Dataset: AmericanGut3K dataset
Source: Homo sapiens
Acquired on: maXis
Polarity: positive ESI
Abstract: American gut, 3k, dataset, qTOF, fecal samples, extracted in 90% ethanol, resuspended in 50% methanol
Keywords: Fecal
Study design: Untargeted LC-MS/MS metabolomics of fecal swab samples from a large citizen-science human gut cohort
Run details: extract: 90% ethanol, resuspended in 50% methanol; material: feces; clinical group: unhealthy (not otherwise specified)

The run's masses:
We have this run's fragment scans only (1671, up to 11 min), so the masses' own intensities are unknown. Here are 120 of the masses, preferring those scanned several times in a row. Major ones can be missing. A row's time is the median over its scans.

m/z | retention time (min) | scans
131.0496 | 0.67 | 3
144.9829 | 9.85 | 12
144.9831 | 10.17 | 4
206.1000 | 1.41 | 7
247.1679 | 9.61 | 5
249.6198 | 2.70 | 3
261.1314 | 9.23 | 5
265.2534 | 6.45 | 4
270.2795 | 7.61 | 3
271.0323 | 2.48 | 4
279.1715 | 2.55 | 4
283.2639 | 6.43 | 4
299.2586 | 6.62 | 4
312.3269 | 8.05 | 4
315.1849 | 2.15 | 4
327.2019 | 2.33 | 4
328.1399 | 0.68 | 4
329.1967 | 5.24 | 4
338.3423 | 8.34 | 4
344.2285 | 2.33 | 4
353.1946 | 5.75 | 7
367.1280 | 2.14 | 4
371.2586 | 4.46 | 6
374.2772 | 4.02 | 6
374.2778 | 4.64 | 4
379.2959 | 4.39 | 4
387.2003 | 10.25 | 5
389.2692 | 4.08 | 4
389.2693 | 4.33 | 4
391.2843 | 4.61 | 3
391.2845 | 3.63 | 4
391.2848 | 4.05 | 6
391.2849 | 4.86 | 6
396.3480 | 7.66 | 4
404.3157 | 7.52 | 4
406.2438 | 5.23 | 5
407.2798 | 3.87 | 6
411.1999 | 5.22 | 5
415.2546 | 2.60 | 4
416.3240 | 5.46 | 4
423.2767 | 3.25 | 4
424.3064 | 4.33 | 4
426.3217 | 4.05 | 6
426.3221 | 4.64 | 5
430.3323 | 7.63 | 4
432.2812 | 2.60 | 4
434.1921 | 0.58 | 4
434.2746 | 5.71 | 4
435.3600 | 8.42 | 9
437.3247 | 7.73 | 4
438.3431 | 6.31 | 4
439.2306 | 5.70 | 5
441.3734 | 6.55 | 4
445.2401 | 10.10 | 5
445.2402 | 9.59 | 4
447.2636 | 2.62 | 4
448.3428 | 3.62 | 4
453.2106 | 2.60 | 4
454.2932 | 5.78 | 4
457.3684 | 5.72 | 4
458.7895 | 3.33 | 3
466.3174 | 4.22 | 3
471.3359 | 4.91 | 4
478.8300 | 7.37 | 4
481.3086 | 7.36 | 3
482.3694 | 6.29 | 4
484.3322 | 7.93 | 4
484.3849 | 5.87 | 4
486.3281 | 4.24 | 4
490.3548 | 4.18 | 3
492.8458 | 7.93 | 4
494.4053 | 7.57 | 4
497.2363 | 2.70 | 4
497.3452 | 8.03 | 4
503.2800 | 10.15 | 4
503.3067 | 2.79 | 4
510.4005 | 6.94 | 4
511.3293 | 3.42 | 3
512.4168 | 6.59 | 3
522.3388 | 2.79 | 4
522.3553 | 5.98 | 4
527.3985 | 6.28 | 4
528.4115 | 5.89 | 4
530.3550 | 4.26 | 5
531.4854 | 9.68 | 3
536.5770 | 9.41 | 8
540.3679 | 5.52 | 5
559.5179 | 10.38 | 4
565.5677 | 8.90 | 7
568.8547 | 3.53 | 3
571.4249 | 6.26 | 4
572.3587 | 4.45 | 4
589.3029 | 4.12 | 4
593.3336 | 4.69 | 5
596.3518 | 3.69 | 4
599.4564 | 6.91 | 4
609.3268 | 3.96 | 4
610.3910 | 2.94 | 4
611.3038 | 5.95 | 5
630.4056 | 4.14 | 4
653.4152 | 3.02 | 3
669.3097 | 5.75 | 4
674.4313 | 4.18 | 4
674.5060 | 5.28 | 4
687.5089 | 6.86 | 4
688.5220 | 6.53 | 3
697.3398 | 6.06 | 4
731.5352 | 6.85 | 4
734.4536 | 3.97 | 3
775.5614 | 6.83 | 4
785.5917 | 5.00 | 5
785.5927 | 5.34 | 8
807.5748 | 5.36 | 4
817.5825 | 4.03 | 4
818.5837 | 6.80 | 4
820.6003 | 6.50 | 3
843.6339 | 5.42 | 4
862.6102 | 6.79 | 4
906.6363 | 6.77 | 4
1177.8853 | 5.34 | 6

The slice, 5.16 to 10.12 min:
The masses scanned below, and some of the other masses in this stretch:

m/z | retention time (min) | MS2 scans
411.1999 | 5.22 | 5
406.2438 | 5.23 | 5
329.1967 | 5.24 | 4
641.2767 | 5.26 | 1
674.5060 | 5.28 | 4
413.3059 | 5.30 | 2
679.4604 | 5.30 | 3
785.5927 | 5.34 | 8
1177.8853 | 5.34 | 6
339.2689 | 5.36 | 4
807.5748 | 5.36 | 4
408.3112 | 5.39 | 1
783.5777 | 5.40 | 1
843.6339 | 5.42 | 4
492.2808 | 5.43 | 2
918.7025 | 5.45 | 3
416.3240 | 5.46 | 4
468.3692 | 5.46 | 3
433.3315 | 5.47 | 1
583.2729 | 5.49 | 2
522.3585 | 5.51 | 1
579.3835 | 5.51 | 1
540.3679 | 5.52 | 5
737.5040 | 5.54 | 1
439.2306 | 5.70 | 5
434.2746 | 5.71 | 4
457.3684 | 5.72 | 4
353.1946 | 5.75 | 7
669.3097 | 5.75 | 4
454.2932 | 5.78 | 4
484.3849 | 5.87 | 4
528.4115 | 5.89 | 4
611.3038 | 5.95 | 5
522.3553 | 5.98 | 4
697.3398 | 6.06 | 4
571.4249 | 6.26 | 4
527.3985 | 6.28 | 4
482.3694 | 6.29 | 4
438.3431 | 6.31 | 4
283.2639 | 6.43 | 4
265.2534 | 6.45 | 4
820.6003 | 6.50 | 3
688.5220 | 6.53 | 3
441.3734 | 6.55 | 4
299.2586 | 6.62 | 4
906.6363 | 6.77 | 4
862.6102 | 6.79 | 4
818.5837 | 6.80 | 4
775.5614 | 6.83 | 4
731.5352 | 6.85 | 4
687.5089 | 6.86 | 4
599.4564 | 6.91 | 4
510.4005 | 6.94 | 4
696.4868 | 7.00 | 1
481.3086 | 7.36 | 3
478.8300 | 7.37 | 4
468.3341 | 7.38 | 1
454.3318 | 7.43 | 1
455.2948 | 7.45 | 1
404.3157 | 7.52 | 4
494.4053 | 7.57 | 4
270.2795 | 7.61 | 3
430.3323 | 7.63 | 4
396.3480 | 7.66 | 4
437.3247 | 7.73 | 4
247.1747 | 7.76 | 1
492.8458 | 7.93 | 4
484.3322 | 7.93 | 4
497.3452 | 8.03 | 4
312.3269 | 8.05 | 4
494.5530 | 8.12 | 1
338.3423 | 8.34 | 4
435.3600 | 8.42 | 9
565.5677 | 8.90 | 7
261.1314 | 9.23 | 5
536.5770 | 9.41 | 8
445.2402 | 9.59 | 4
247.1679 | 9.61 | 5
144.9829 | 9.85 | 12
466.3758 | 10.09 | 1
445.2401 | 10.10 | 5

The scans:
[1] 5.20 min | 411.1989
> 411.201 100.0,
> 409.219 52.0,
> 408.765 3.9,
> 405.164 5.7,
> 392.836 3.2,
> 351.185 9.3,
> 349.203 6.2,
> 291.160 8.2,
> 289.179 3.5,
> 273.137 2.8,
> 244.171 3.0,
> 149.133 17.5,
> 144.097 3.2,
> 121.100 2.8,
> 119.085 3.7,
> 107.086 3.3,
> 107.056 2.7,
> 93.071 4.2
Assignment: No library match. Formula: undetermined. By mass alone: 149.133 C11H17+, 119.085 C9H11+, 107.086 C8H11+.

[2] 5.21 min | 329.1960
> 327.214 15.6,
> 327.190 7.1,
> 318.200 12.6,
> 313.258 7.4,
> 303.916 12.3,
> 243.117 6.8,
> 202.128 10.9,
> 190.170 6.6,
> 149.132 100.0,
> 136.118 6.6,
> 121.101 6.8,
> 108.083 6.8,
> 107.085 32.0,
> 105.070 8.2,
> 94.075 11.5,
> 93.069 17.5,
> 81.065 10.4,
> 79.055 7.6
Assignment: Tentative composition C17H29O6+.
Fragment ions:
  149.132 C11H17+
  121.101 C9H13+
  107.085 C8H11+
  105.070 C8H9+
  93.069 C7H9+

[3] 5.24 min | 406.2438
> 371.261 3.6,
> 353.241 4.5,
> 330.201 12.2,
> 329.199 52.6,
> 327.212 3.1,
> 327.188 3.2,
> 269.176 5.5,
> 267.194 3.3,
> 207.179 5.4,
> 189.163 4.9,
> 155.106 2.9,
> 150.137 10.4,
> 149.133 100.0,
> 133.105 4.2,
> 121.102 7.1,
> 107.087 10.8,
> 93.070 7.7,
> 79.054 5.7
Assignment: Tentative composition C19H36NO8+. This scan alone may not settle the call.
Fragment ions:
  189.163 C14H21+
  149.133 C11H17+
  121.102 C9H13+
  93.070 C7H9+
  79.054 C6H7+

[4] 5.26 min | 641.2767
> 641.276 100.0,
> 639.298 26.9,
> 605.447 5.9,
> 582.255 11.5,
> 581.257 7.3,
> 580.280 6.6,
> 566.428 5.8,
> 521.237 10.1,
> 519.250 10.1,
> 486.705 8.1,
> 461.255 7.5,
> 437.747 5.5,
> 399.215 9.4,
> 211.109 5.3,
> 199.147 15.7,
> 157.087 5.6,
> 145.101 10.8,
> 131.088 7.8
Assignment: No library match. Formula: undetermined. By mass alone: 145.101 C11H13+.

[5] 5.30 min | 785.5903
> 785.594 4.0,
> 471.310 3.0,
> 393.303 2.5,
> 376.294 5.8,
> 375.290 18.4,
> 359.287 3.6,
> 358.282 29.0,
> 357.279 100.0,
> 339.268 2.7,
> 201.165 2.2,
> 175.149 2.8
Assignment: The ion is C48H81O8+. This scan alone may not settle the call.
Fragment ions:
  785.594 C48H81O8+ (precursor)
  375.290 C24H39O3+
  357.279 C24H37O2+

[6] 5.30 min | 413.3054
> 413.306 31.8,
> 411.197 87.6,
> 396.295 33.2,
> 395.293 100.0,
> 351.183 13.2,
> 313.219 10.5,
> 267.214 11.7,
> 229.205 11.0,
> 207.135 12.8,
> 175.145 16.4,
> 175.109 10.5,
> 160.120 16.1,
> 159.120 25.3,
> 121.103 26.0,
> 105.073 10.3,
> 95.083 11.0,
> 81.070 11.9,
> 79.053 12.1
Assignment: The ion is C27H41O3+. Much of the strong signal is not assigned to this ion.

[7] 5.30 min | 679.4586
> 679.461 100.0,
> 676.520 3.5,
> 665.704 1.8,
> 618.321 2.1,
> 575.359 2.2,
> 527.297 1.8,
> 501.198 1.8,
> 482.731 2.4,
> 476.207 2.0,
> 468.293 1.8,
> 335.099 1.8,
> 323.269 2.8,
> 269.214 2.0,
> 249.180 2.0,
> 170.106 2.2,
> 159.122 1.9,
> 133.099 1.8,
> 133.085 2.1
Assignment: Tentative composition C33H68NaO12+. This ion alone may not settle the call.

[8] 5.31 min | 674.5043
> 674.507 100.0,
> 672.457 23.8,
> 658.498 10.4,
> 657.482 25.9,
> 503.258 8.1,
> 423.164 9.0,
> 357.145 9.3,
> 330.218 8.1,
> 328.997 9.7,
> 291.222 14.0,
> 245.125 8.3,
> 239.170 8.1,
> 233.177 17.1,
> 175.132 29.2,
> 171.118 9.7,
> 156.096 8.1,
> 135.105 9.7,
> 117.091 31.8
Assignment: The ion is C33H72NO12+. This scan alone may not settle the call.

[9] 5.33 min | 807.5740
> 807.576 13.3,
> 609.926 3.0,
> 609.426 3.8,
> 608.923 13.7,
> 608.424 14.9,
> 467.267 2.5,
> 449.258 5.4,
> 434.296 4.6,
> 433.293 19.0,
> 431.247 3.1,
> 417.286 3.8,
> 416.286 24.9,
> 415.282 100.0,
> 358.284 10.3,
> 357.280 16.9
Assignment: The ion is C48H80NaO8+. This scan alone may not settle the call.

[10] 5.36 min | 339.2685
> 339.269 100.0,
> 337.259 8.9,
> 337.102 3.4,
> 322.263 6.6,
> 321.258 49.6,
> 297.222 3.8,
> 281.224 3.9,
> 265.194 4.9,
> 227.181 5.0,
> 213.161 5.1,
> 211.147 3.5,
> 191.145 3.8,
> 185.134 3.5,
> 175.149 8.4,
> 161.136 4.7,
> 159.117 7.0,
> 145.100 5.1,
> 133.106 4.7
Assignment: Tentative composition C24H35O+.
Fragment ions:
  339.269 C24H35O+ (precursor)
  321.258 C24H33+
  297.222 C21H29O+
  265.194 C20H25+
  211.147 C16H19+
  159.117 C12H15+
  145.100 C11H13+

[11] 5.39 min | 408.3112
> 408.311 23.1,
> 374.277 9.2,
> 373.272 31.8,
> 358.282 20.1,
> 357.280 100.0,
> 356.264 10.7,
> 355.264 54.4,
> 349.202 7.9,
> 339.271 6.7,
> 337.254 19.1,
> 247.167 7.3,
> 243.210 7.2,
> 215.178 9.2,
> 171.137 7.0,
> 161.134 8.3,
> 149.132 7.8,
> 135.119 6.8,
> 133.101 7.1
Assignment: The ion is C24H42NO4+. This scan alone may not settle the call.

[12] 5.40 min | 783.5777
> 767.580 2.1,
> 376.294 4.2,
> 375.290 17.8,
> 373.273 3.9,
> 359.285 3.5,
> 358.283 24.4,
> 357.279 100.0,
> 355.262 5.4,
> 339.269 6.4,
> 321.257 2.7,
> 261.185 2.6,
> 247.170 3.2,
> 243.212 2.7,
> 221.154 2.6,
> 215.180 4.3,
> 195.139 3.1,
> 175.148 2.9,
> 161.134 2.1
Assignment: Tentatively CC(CCC(=O)O)C1CCC2C3C(O)CC4CC(OC(=O)CCC(C)C5CCC6C7C(O)CC8CC(O)CCC8(C)C7CC(O)C56C)CCC4(C)C3CCC12C or a related isomer (C48H78O8, [M+H]+).
Fragment ions:
  375.290 C24H39O3+
  357.279 C24H37O2+
  355.262 C24H35O2+
  339.269 C24H35O+
Candidates for C48H78O8 [M+H]+, with the chance of each:
  38% CC(CCC(=O)O)C1CCC2C3C(O)CC4CC(OC(=O)CCC(C)C5CCC6C7C(O)CC8CC(O)CCC8(C)C7CC(O)C56C)CCC4(C)C3CCC12C
  10% CC(CCC(=O)OC1CCC2(C)C(C1)CC(O)C1C2CC(O)C2(C)C(C(C)CCC(=O)O)CCC12)C1CCC2C3CCC4CC(O)CCC4(C)C3CC(O)C12C
  7% CC(CCC(=O)OC1CCC2(C)C(C1)CC(O)C1C2CC(O)C2(C)C(C(C)CCC(=O)O)CCC12)C1CCC2C3C(O)CC4CC(O)CCC4(C)C3CCC12C
  45% none of these

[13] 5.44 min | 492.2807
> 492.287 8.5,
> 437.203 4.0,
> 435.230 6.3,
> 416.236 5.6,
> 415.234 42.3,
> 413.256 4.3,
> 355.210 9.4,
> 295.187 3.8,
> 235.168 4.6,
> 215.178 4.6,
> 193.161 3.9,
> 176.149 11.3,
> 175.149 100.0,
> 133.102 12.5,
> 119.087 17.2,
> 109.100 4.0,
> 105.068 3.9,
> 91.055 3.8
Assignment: The ion is C23H42NO10+. This scan alone may not settle the call.

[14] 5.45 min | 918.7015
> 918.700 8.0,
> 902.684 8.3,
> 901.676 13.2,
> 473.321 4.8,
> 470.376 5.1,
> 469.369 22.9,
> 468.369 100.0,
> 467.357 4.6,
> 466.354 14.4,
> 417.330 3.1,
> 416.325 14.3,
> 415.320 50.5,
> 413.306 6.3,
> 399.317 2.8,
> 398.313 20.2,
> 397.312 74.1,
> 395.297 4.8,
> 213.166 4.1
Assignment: Tentatively trihydroxycholestanoic acid, CC(CCCC(C)C1CCC2C3C(O)CC4CC(O)CCC4(C)C3CC(O)C12C)C(=O)O or a related isomer (C27H46O5, [2M+NH4]+). This ion alone may not settle the call.
Fragment ions:
  918.700 C54H96NO10+ (precursor)
  901.676 C54H93O10+
  473.321 C36H41+
  468.369 C27H50NO5+
  466.354 C27H48NO5+
  415.320 C27H43O3+

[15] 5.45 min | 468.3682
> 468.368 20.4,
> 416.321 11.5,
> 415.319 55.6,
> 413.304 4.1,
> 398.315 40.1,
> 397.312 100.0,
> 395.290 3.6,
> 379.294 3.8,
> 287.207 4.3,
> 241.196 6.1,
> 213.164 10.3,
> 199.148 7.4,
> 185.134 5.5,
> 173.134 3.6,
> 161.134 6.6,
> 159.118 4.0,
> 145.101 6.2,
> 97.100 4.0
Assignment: Appears at about the same time as scan 14, and together they fit one molecule, C27H46O5, as [2M+NH4]+ there and [M+NH4]+ here. The ion is then C27H50NO5+.

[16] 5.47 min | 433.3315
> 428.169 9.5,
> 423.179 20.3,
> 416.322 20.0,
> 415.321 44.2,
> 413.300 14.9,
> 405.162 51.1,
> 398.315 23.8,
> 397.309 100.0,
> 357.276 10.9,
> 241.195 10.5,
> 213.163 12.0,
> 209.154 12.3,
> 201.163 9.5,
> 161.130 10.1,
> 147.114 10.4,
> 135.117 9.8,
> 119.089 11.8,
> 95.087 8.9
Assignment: Appears at about the same time as scan 14, and the two masses fit one molecule, C27H46O5, as [2M+NH4]+ there and [M+H-H2O]+ here. The ion is then C27H45O4+.
Fragment ions:
  415.321 C27H43O3+
  397.309 C27H41O2+
  241.195 C18H25+
  213.163 C16H21+
  209.154 C13H21O2+
  201.163 C15H21+
  135.117 C10H15+

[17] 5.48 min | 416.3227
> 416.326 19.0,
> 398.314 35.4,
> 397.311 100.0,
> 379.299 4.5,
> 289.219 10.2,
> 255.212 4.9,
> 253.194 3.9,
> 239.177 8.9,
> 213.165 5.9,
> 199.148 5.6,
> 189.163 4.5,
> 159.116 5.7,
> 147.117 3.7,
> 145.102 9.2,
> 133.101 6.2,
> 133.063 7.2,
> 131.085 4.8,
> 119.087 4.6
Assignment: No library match. Formula: undetermined. By mass alone: 159.116 C12H15+.

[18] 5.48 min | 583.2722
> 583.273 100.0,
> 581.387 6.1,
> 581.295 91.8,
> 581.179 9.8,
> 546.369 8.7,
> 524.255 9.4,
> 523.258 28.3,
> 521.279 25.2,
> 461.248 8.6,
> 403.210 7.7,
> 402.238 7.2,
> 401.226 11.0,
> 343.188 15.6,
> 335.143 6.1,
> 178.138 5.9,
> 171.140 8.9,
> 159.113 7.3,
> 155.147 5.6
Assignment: Tentative composition C27H44NaO12+. This scan alone may not settle the call.

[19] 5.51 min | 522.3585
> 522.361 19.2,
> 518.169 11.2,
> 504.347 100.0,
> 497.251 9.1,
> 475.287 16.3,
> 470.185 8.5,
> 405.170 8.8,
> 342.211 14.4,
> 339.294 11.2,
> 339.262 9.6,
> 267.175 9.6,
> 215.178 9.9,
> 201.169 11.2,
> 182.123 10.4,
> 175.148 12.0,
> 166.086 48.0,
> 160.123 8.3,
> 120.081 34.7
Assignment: Ion C33H48NO4+, likely [M+H]+ of C33H47NO4; structure open.
Fragment ions:
  522.361 C33H48NO4+ (precursor)
  504.347 C33H46NO3+
  267.175 C19H23O+
  215.178 C16H23+
  175.148 C13H19+
  166.086 C9H12NO2+
  120.081 C8H10N+

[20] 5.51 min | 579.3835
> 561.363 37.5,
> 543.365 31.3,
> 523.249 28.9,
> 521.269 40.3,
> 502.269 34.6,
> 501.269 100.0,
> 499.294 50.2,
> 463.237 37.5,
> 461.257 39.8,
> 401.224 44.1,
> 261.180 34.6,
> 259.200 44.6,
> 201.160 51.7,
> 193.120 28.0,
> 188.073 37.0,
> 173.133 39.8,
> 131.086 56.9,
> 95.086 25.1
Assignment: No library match. Formula: undetermined. By mass alone: 131.086 C10H11+.

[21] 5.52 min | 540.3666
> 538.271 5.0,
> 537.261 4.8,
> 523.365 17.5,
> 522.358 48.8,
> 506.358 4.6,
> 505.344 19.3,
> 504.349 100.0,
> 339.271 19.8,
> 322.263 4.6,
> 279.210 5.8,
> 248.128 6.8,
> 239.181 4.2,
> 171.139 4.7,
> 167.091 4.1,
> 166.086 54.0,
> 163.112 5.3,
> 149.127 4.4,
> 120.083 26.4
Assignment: Likely Phe-DCA, CC(CCC(=O)NC(Cc1ccccc1)C(=O)O)C1CCC2C3CCC4CC(O)CCC4(C)C3CC(O)C12C or a close isomer (C33H49NO5, [M+H]+). Class: Steroids and steroid derivatives.
Fragment ions:
  523.365 C33H49NO4+•
  522.358 C33H48NO4+
  504.349 C33H46NO3+
  279.210 C21H27+
  248.128 C14H18NO3+
  171.139 C10H19O2+
  166.086 C9H12NO2+
  163.112 C11H15O+

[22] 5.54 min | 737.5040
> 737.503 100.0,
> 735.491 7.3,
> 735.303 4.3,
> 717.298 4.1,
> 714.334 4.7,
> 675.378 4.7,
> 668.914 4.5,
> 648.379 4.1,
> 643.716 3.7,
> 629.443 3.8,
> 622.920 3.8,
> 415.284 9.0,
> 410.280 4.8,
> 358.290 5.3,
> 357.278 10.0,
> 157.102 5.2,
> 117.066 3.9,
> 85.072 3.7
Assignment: Tentative composition C36H74NaO13+. This ion alone may not settle the call.

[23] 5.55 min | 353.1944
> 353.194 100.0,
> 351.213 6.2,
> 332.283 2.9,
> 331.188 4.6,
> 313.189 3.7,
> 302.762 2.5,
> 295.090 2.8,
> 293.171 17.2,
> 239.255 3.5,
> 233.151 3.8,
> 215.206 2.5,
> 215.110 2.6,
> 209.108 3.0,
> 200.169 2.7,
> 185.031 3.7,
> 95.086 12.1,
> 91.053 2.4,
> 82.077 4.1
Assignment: Tentative composition C17H30NaO6+.

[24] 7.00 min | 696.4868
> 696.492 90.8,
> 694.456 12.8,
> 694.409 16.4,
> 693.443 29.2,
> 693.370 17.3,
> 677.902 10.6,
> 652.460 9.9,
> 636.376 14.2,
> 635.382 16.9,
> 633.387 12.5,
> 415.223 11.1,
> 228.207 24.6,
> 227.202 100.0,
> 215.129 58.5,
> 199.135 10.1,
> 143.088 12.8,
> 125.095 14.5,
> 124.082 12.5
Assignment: Tentative composition C35H70NO12+. This scan alone may not settle the call.

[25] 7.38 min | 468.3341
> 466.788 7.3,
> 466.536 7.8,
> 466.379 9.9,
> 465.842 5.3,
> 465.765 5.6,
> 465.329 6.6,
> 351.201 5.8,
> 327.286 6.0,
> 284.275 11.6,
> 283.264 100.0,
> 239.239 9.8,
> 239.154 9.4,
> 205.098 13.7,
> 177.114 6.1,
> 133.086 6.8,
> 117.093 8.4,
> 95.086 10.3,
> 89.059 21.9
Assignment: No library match. Formula: undetermined. By mass alone: 89.059 C4H9O2+.

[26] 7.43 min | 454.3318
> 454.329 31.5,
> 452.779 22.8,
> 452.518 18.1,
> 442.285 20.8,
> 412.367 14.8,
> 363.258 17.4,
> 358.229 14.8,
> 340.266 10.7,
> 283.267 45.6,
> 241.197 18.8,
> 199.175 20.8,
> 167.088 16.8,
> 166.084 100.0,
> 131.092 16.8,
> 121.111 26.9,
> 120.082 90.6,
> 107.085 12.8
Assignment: The ion is C29H44NO3+. Much of the strong signal is not assigned to this ion.

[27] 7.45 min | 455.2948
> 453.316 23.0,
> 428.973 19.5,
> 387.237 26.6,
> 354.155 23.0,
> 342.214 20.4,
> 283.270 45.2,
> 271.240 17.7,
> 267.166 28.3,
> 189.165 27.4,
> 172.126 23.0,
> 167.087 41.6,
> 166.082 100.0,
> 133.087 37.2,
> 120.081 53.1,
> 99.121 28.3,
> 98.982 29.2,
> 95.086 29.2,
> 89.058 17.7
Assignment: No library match. Formula: undetermined. By mass alone: 120.081 C8H10N+, 95.086 C7H11+.

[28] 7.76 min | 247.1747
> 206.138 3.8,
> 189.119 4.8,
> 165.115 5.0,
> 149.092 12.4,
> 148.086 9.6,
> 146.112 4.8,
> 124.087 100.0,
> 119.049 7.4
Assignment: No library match. Formula: undetermined.

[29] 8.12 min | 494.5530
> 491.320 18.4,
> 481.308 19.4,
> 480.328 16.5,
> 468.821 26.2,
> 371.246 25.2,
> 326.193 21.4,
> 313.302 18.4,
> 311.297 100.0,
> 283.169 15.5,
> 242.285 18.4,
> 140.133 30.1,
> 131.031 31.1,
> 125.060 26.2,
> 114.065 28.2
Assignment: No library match. Formula: undetermined. By mass alone: 125.060 C7H9O2+, 114.065 C4H8N3O+.

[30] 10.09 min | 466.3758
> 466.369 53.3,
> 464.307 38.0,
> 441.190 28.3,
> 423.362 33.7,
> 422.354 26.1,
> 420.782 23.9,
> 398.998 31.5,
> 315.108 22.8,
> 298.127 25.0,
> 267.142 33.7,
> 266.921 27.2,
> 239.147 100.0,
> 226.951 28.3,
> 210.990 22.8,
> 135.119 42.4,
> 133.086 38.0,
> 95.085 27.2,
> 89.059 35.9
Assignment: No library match. Formula: undetermined. By mass alone: 95.085 C7H11+, 89.059 C4H9O2+.

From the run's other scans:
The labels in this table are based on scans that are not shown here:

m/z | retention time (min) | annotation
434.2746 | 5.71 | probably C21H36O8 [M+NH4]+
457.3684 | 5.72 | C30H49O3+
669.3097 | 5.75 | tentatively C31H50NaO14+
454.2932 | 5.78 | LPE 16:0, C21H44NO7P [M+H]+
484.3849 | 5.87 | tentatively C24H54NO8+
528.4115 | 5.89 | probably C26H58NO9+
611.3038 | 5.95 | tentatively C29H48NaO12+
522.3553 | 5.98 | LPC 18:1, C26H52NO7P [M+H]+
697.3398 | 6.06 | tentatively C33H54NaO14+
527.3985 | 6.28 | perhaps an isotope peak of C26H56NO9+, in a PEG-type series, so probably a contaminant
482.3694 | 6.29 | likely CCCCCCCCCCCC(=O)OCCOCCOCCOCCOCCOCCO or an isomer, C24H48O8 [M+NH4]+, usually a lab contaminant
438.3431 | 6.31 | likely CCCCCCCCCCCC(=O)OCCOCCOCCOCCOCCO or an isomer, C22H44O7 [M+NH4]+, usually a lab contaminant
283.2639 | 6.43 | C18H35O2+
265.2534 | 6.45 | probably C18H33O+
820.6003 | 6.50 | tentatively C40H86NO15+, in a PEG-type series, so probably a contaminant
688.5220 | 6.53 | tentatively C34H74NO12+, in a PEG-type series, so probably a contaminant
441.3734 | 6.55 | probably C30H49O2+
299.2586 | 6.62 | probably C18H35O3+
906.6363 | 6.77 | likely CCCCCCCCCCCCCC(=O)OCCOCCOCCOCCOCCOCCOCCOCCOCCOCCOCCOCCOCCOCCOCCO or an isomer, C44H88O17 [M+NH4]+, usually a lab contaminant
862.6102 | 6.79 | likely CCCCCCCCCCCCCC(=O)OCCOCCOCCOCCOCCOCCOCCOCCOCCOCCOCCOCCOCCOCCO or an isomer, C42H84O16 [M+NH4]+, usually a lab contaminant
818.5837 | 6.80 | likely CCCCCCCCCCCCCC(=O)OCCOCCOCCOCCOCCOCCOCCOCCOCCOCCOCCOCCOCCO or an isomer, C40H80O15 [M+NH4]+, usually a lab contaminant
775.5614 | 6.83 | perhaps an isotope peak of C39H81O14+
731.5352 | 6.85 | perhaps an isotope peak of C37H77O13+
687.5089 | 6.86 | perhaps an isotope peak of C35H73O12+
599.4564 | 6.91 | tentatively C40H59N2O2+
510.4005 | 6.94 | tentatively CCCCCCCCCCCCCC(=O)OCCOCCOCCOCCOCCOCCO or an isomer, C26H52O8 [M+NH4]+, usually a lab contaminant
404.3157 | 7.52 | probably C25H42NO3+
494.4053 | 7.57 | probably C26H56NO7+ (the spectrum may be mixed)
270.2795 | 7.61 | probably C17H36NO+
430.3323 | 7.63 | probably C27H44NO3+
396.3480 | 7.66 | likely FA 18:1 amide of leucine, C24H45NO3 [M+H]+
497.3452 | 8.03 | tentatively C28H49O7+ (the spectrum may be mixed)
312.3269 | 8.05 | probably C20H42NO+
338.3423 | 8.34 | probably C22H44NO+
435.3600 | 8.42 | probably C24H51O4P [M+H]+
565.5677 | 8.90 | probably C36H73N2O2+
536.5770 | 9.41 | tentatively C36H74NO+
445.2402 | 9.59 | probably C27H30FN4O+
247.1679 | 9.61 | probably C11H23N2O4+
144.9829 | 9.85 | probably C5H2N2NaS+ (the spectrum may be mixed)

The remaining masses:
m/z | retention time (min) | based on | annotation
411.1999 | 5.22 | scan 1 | not assigned
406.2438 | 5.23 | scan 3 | tentatively C19H36NO8+
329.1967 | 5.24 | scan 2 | tentatively C17H29O6+
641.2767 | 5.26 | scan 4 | not assigned
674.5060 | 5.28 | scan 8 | probably C33H72NO12+
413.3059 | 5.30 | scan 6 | probably C27H41O3+ (the spectrum may be mixed)
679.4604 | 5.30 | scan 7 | tentatively C33H68NaO12+
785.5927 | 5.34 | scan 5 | probably C48H81O8+
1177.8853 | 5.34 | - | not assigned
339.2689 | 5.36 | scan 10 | tentatively C24H35O+
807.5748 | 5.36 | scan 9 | probably C48H80NaO8+
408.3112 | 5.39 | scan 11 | probably C24H42NO4+
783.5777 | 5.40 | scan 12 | tentatively CC(CCC(=O)O)C1CCC2C3C(O)CC4CC(OC(=O)CCC(C)C5CCC6C7C(O)CC8CC(O)CCC8(C)C7CC(O)C56C)CCC4(C)C3CCC12C or an isomer, C48H78O8 [M+H]+
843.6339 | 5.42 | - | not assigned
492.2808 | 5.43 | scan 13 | probably C23H42NO10+
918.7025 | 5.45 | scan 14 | tentatively trihydroxycholestanoic acid or an isomer, C27H46O5 [2M+NH4]+
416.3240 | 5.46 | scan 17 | not assigned
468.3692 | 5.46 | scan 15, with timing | probably [M+NH4]+ of the molecule that gives 918.7025 (tentatively trihydroxycholestanoic acid or an isomer)
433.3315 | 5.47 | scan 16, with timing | probably [M+H-H2O]+ of the molecule that gives 918.7025 (tentatively trihydroxycholestanoic acid or an isomer)
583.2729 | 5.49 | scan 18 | tentatively C27H44NaO12+
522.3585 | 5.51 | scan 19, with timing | probably [M+H-H2O]+ of the molecule that gives 540.3679 (likely Phe-DCA or an isomer)
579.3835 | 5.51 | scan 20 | not assigned
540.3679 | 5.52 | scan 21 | likely Phe-DCA or an isomer, C33H49NO5 [M+H]+
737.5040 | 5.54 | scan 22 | tentatively C36H74NaO13+
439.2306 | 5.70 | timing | probably [M+Na]+ of the molecule that gives 434.2746 (C21H36O8)
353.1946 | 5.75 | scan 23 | tentatively C17H30NaO6+
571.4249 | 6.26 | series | likely an ethoxylated polymer, one of a series 44.026 Da apart in neutral mass
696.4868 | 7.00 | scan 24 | tentatively C35H70NO12+
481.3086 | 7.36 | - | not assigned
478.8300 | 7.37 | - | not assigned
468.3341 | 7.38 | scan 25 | not assigned
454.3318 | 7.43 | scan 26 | probably C29H44NO3+ (the spectrum may be mixed)
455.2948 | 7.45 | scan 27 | not assigned
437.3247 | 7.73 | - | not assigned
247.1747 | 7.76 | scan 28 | not assigned
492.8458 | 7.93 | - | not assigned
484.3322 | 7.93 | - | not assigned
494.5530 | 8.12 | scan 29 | not assigned
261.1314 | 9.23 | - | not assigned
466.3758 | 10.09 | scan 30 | not assigned
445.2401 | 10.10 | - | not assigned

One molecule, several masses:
- At 5.45 min, 3 masses probably come from one molecule, tentatively trihydroxycholestanoic acid or an isomer (C27H46O5): 918.7025 [2M+NH4]+, 468.3692 [M+NH4]+ and 433.3315 [M+H-H2O]+.
- At 5.52 min, 2 masses probably come from one molecule, likely Phe-DCA or an isomer (C33H49NO5): 540.3679 [M+H]+ and 522.3585 [M+H-H2O]+.
- At 5.71 min, 2 masses probably come from one molecule, C21H36O8: 434.2746 [M+NH4]+ and 439.2306 [M+Na]+.